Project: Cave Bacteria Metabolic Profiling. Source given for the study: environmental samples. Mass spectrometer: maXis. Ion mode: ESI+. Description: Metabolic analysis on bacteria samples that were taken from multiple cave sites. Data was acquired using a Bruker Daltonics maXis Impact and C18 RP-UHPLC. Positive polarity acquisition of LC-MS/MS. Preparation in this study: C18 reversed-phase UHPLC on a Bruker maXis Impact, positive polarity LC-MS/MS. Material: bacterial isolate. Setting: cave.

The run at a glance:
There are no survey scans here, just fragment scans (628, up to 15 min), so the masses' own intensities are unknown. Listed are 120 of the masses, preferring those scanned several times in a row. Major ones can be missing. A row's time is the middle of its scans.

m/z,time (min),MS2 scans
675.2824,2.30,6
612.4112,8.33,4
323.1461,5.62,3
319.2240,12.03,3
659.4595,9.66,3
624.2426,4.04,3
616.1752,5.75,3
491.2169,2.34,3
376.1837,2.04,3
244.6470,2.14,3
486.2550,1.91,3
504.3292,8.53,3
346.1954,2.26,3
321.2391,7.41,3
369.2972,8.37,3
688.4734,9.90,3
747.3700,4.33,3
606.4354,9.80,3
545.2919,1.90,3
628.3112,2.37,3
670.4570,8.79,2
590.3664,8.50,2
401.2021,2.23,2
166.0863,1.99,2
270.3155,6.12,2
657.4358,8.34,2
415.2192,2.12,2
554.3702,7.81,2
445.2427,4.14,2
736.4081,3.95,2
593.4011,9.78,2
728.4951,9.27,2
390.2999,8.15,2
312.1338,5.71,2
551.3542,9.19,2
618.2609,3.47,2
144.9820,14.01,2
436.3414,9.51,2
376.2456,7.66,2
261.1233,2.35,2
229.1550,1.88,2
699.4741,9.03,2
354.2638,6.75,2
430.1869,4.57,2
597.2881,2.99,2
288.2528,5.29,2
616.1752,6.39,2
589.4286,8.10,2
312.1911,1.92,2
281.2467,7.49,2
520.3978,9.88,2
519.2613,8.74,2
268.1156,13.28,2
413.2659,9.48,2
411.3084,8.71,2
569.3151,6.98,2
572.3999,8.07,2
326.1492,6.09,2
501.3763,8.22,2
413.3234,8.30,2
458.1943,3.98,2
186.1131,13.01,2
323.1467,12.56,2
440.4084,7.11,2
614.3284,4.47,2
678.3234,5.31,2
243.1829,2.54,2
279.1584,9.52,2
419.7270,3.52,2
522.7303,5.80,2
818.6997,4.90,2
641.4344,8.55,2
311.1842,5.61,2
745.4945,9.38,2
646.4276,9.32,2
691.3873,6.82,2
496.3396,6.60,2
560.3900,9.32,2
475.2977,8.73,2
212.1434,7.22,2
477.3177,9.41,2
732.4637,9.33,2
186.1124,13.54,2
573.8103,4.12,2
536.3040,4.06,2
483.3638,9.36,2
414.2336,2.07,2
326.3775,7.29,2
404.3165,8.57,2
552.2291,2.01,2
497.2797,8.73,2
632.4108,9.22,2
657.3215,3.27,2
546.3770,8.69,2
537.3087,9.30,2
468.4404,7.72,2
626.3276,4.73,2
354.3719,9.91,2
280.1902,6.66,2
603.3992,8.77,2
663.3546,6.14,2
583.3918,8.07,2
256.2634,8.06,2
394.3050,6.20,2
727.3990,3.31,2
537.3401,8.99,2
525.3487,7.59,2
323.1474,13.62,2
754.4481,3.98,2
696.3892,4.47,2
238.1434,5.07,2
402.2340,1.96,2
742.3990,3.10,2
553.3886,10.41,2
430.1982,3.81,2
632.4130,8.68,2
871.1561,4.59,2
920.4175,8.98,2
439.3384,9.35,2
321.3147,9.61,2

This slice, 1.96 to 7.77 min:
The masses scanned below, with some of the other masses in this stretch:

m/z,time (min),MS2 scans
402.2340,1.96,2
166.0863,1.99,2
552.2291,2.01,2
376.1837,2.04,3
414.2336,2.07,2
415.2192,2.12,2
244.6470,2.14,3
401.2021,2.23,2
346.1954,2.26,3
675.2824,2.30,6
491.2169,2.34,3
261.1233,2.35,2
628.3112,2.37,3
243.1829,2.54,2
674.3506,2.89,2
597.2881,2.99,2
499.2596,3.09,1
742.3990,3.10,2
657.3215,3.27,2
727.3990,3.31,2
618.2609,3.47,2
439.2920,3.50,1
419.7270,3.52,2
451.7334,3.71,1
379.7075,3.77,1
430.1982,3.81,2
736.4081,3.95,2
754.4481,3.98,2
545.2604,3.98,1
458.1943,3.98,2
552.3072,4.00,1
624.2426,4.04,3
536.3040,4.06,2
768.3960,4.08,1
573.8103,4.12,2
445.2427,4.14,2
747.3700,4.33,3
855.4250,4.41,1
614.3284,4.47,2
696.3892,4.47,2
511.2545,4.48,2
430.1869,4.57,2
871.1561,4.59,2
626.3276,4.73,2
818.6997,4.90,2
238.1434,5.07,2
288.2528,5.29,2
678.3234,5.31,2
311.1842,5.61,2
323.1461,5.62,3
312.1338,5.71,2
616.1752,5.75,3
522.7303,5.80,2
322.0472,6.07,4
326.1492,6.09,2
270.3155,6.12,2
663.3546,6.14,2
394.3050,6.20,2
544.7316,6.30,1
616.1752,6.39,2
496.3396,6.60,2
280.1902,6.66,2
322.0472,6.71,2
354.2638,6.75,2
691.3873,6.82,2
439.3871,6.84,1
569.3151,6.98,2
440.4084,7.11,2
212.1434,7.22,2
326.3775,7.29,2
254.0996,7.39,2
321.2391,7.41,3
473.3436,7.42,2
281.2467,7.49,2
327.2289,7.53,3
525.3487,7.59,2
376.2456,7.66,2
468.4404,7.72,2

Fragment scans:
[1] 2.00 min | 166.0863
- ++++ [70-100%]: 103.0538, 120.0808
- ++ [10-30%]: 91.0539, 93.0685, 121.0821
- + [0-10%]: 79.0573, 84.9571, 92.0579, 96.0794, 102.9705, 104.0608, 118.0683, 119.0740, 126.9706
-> [M+H]+ of C9H11NO2; best candidate, uncertain: Phenylalanine, NC(Cc1ccccc1)C(=O)O.
Candidates for C9H11NO2 [M+H]+, with the chance of each:
Phenylalanine, NC(Cc1ccccc1)C(=O)O (64%)
none of these (36%)
Peak formulas, by exact mass:
120.0808: C8H10N+ (CH2O2 lost)
103.0538: C8H7+ (CH5NO2 lost)
96.0794: C6H10N+ (C3H2O2 lost)
93.0685: C7H9+ (C2H3NO2 lost)
91.0539: C7H7+ (C2H5NO2 lost)

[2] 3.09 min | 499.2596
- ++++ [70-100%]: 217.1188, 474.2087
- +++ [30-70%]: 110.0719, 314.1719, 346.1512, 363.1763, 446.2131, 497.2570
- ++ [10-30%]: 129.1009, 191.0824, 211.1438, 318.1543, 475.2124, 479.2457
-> Unknown.

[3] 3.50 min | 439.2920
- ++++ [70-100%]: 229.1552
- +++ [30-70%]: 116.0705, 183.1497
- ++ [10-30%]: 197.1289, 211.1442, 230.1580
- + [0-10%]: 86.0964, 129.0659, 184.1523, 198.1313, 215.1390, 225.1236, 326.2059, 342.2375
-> C22H39N4O5+; most likely C22H38N4O5 as [M+H]+. No structure assigned. Class: Polypeptides. A better scan would help confirm this.
Candidates for C22H38N4O5 [M+H]+, with the chance of each:
CCC(C)C(N)C(=O)N1CCCC1C(=O)NC(CC(C)C)C(=O)N1CCCC1C(=O)O (in silico) (6%)
CC(C)CC(N)C(=O)N1CCCC1C(=O)NC(CC(C)C)C(=O)N1CCCC1C(=O)O (in silico) (6%)
CCC(C)C(NC(=O)C1CCCN1C(=O)C(N)CC(C)C)C(=O)N1CCCC1C(=O)O (in silico) (4%)
none of these (84%)
Peak formulas, by exact mass:
326.2059: C16H28N3O4+ (C6H11NO lost)
229.1552: C11H21N2O3+
215.1390: C10H19N2O3+
211.1442: C11H19N2O2+
197.1289: C10H17N2O2+
183.1497: C10H19N2O+
116.0705: C5H10NO2+
86.0964: C5H12N+

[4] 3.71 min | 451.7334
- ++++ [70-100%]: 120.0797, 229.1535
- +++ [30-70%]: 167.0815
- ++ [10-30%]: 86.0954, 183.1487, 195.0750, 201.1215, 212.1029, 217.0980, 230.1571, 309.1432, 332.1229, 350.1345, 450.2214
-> Small ions: 86.0954 C5H12N+.

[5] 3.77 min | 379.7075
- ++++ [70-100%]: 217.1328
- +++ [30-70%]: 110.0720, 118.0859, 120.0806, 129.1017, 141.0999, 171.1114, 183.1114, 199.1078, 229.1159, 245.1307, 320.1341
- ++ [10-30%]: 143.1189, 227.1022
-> Small ions: 118.0859 C5H12NO2+.

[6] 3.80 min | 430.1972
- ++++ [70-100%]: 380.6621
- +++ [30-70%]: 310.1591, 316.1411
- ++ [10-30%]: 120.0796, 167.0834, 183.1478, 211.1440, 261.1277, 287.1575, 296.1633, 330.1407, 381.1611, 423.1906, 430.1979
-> Unknown.

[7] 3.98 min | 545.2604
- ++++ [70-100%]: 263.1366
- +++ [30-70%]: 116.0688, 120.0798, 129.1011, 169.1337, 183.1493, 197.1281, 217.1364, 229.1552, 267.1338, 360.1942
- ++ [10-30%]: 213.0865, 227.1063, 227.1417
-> No confident match or formula.

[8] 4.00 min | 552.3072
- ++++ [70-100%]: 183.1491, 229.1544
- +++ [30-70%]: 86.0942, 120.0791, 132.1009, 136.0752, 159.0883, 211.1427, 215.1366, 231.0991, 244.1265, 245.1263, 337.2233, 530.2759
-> Unknown.

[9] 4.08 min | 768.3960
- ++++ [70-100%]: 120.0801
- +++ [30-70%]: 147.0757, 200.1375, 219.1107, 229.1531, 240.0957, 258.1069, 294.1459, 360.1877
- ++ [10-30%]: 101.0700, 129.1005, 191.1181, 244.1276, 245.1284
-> Small ions: 101.0700 C4H9N2O+.

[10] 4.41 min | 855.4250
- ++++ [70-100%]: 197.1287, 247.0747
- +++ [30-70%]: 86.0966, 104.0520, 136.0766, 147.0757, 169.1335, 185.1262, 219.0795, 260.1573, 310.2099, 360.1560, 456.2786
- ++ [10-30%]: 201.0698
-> Small ions: 86.0966 C5H12N+. Often a marker: 86.0966 (leucine or isoleucine immonium); isomers are possible.

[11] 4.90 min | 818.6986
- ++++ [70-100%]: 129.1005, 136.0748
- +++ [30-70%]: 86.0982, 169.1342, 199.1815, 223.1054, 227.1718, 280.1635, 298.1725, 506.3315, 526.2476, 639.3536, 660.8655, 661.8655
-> Small ions: 86.0982 C5H12N+. Often a marker: 86.0982 (leucine or isoleucine immonium); isomers are possible.

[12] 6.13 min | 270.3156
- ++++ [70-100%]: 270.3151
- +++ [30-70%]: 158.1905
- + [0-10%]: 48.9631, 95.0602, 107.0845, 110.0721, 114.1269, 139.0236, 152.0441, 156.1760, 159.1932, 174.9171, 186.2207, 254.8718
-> Best ion formula, uncertain: C18H40N+. Class: Organonitrogen compounds.
Peak formulas, by exact mass:
270.3151: precursor
186.2207: C12H28N+ (C6H12 lost)
158.1905: C10H24N+ (C8H16 lost)
156.1760: C10H22N+ (C8H18 lost)

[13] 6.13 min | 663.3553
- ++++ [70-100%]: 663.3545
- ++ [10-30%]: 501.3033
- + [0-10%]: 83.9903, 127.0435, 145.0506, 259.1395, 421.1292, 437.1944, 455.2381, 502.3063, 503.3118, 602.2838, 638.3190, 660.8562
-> Neutral losses: C6H10O5 to 501.3033.

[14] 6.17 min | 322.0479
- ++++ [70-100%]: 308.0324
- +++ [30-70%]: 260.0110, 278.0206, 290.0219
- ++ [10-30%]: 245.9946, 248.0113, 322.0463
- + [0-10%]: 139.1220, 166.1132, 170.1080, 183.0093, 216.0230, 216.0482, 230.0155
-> Neutral losses: CH4O to 290.0219. Candidate ion formulas, none certain: C13H12N3O5S+ 0.37.

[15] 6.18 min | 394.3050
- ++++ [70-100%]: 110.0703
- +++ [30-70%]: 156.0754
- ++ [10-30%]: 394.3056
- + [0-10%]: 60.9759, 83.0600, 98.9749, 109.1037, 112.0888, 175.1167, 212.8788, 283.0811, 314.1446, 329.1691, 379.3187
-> Tentatively C16:0 N-Acyl Histidine, CCCCCCCCCCCCCCCC(=O)NC(Cc1cnc[nH]1)C(=O)O or a related isomer (C22H39N3O3, [M+H]+). Class: Carboxylic acids and derivatives.
Candidates for C22H39N3O3 [M+H]+, with the chance of each:
C16:0 N-Acyl Histidine, CCCCCCCCCCCCCCCC(=O)NC(Cc1cnc[nH]1)C(=O)O (24%)
none of these (76%)
Peak formulas, by exact mass:
394.3056: precursor
156.0754: C6H10N3O2+
110.0703: C5H8N3+
83.0600: C4H7N2+

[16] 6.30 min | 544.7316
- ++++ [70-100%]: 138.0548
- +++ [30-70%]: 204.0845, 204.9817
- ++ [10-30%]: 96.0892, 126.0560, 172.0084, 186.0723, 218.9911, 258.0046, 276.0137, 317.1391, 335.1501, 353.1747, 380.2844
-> Unassigned.

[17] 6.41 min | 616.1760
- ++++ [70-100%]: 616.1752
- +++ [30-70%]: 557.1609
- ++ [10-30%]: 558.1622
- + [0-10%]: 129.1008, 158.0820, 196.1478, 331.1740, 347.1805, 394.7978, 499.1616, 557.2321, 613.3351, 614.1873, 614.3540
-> Unknown.

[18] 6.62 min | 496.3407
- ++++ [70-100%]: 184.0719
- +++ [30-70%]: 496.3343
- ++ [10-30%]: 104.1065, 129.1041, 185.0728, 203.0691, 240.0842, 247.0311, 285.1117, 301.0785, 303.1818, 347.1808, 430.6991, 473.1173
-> Best ion formula, uncertain: C24H51NO7P+.

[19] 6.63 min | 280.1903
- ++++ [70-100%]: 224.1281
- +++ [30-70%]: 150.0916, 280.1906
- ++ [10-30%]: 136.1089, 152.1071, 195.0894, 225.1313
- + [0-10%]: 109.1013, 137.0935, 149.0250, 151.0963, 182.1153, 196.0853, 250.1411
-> C16H26NO3+; most likely C16H25NO3 as [M+H]+. No structure assigned.
Peak formulas, by exact mass:
280.1906: precursor
250.1411: C14H20NO3+ (C2H6 lost)
224.1281: C12H18NO3+ (C4H8 lost)
152.1071: C9H14NO+ (C7H12O2 lost)
150.0916: C9H12NO+ (C7H14O2 lost)
149.0250: C8H5O3+
109.1013: C8H13+ (C8H13NO3 lost)

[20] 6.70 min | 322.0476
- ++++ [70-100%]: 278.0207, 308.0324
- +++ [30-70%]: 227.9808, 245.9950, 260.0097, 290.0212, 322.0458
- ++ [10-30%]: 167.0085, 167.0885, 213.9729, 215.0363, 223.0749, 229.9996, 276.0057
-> Neutral losses: CH4O to 290.0212, C2H6O to 276.0057.

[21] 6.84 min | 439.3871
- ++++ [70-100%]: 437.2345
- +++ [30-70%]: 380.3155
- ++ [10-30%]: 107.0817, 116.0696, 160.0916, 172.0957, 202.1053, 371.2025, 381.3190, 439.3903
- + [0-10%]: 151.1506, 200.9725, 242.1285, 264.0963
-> Neutral losses: C3H9N to 380.3155. Small ions: 116.0696 C5H10NO2+.

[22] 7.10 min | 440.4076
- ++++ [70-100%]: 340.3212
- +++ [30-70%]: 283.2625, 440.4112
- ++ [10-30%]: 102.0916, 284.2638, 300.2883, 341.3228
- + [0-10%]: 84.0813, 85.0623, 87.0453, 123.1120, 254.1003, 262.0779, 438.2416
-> C27H54NO3+; most likely C27H53NO3 as [M+H]+. No structure assigned. Class: Fatty Acyls.
Candidates for C27H53NO3 [M+H]+, with the chance of each:
CCCCCCCCCCCCCCCC(=O)OCCN1C(C)(C)CC(O)CC1(C)C (in silico) (21%)
none of these (79%)
Peak formulas, by exact mass:
440.4112: precursor
340.3212: C21H42NO2+ (C6H12O lost)
300.2883: C18H38NO2+ (C9H16O lost)
283.2625: C18H35O2+ (C9H19NO lost)
102.0916: C5H12NO+
87.0453: C4H7O2+
84.0813: C5H10N+

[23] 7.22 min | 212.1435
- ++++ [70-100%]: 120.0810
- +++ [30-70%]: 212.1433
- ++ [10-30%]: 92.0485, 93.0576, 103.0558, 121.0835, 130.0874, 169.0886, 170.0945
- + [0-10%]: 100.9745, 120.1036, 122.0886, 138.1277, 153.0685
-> C15H18N+; most likely C15H17N as [M+H]+. No structure assigned.
Candidates for C15H17N [M+H]+, with the chance of each:
N-phenyl-4-propan-2-ylaniline, CC(C)c1ccc(Nc2ccccc2)cc1 (29%)
none of these (71%)
Peak formulas, by exact mass:
212.1433: precursor
153.0685: C12H9+ (C3H9N lost)
120.0810: C8H10N+ (C7H8 lost)
103.0558: C8H7+ (C7H11N lost)
92.0485: C6H6N+ (C9H12 lost)

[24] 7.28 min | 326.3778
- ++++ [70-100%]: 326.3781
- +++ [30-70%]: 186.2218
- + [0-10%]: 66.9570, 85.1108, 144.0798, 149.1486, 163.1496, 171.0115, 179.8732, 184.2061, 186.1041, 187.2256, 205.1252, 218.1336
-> Tentatively Didecyl-dimethylammonium, CCCCCCCCCC[N+](C)(C)CCCCCCCCCC or a related isomer (C22H48N, [M]+). Class: Organonitrogen compounds.
Peak formulas, by exact mass:
326.3781: precursor
186.2218: C12H28N+ (C10H20 lost)
184.2061: C12H26N+ (C10H22 lost)

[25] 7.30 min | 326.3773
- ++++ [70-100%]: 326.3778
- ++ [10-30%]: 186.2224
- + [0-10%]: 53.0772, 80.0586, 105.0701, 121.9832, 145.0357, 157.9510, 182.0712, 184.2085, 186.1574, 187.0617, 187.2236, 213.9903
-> Tentatively Didecyl-dimethylammonium, CCCCCCCCCC[N+](C)(C)CCCCCCCCCC or a related isomer (C22H48N, [M]+).

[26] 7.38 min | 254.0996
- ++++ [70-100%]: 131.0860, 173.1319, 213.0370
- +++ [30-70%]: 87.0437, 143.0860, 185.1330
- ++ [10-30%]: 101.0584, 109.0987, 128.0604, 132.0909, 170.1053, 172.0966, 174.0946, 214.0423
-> Small ions: 87.0437 C4H7O2+.

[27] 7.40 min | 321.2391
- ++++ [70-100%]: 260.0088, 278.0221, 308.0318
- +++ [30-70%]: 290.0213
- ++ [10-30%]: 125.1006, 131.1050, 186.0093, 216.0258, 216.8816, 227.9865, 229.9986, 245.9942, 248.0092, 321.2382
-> Unknown.

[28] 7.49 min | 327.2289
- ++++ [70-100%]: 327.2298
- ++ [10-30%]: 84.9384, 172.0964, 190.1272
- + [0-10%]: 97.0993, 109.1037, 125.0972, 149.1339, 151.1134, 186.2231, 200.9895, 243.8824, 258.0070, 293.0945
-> Composition C20H32NaO2+; not identified further. This ion alone may not settle the call.

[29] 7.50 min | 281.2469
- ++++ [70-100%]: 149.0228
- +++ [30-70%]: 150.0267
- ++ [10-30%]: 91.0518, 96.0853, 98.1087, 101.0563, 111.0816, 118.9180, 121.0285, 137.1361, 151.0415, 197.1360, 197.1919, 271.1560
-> Best ion formula, uncertain: C18H33O2+. A better scan would help confirm this. Some main peaks are unassigned, so the spectrum may be mixed.

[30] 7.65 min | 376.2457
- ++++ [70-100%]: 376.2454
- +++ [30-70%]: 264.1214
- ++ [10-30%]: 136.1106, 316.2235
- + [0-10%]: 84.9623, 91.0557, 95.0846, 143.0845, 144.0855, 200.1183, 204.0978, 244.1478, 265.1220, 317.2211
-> Best ion formula, uncertain: C22H34NO4+. A better scan would help confirm this.

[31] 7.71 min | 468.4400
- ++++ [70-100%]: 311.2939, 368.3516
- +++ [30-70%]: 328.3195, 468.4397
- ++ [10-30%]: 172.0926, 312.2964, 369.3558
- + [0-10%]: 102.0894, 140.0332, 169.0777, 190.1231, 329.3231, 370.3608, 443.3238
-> Tentatively CCCCCCCCCCCCCCCCCC(=O)OCCN1C(C)(C)CC(O)CC1(C)C or a related isomer (C29H57NO3, [M+H]+). Class: Fatty Acyls.
Peak formulas, by exact mass:
468.4397: precursor
368.3516: C23H46NO2+ (C6H12O lost)
328.3195: C20H42NO2+ (C9H16O lost)
311.2939: C20H39O2+ (C9H19NO lost)

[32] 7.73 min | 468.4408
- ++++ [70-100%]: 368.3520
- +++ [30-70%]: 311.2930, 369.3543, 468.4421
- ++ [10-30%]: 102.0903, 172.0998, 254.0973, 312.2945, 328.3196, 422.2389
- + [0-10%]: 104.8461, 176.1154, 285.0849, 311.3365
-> Best ion formula, uncertain: C29H58NO3+.
Peak formulas, by exact mass:
468.4421: precursor
368.3520: C23H46NO2+ (C6H12O lost)
328.3196: C20H42NO2+ (C9H16O lost)
311.2930: C20H39O2+ (C9H19NO lost)
102.0903: C5H12NO+

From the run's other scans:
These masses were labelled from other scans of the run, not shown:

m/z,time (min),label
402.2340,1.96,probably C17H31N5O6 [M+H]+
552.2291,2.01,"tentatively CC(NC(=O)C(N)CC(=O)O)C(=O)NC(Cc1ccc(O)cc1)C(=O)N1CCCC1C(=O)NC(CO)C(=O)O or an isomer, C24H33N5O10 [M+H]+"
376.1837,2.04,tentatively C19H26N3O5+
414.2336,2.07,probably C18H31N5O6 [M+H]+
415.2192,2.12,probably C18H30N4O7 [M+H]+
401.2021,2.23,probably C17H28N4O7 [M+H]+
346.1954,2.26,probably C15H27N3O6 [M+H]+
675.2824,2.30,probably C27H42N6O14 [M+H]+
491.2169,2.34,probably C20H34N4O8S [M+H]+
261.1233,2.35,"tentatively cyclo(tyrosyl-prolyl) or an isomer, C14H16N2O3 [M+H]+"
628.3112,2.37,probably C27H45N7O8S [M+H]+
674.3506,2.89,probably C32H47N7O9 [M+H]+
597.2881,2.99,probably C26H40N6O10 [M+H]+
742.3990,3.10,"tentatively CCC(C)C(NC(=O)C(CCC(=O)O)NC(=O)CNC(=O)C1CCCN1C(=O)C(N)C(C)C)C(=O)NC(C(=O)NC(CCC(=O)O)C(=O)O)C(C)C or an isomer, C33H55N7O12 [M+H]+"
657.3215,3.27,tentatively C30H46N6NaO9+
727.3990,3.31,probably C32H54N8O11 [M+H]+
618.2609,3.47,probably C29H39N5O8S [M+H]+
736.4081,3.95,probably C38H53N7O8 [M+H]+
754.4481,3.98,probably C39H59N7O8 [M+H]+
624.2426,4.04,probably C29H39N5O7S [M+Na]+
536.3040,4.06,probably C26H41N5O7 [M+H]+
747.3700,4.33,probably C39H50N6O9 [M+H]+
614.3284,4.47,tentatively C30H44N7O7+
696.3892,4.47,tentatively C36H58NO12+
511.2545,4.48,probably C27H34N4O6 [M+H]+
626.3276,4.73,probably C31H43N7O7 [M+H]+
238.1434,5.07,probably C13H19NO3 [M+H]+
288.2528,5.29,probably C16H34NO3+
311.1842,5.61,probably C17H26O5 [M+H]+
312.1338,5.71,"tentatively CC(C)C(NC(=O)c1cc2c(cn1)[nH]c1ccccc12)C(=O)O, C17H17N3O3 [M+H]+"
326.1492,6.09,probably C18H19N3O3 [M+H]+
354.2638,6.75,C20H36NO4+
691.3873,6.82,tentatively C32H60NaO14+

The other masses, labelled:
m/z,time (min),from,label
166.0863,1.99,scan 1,"tentatively Phenylalanine, C9H11NO2 [M+H]+"
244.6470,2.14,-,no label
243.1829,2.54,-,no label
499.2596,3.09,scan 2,no label
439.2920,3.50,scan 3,probably C22H38N4O5 [M+H]+
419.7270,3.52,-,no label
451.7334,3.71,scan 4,no label
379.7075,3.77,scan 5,no label
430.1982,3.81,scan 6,no label
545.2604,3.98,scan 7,no label
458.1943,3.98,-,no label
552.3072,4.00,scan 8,no label
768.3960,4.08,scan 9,no label
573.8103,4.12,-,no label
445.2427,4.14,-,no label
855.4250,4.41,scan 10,no label
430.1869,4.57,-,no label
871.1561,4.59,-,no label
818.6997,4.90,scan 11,no label
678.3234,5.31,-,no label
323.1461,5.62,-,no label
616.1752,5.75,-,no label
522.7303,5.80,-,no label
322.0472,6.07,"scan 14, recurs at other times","no label (perhaps background, or a peak's tail)"
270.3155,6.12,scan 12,tentatively C18H40N+
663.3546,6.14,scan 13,no label
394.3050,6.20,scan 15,"tentatively C16:0 N-Acyl Histidine or an isomer, C22H39N3O3 [M+H]+"
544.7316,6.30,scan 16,no label
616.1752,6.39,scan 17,no label
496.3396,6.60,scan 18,tentatively C24H51NO7P+
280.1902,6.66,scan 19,probably C16H25NO3 [M+H]+
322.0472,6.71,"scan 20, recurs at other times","no label (perhaps background, or a peak's tail)"
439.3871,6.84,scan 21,no label
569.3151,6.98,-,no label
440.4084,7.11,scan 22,probably C27H53NO3 [M+H]+
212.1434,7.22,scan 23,probably C15H17N [M+H]+
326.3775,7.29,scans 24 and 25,"tentatively Didecyl-dimethylammonium or an isomer, C22H48N [M]+, usually a lab contaminant"
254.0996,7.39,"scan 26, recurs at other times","no label (perhaps background, or a peak's tail)"
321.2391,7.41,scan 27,no label
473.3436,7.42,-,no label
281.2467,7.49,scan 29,tentatively C18H33O2+ (the spectrum may be mixed)
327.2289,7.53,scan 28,probably C20H32NaO2+
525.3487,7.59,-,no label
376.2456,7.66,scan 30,tentatively C22H34NO4+
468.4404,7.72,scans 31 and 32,"tentatively CCCCCCCCCCCCCCCCCC(=O)OCCN1C(C)(C)CC(O)CC1(C)C or an isomer, C29H57NO3 [M+H]+, usually a lab contaminant"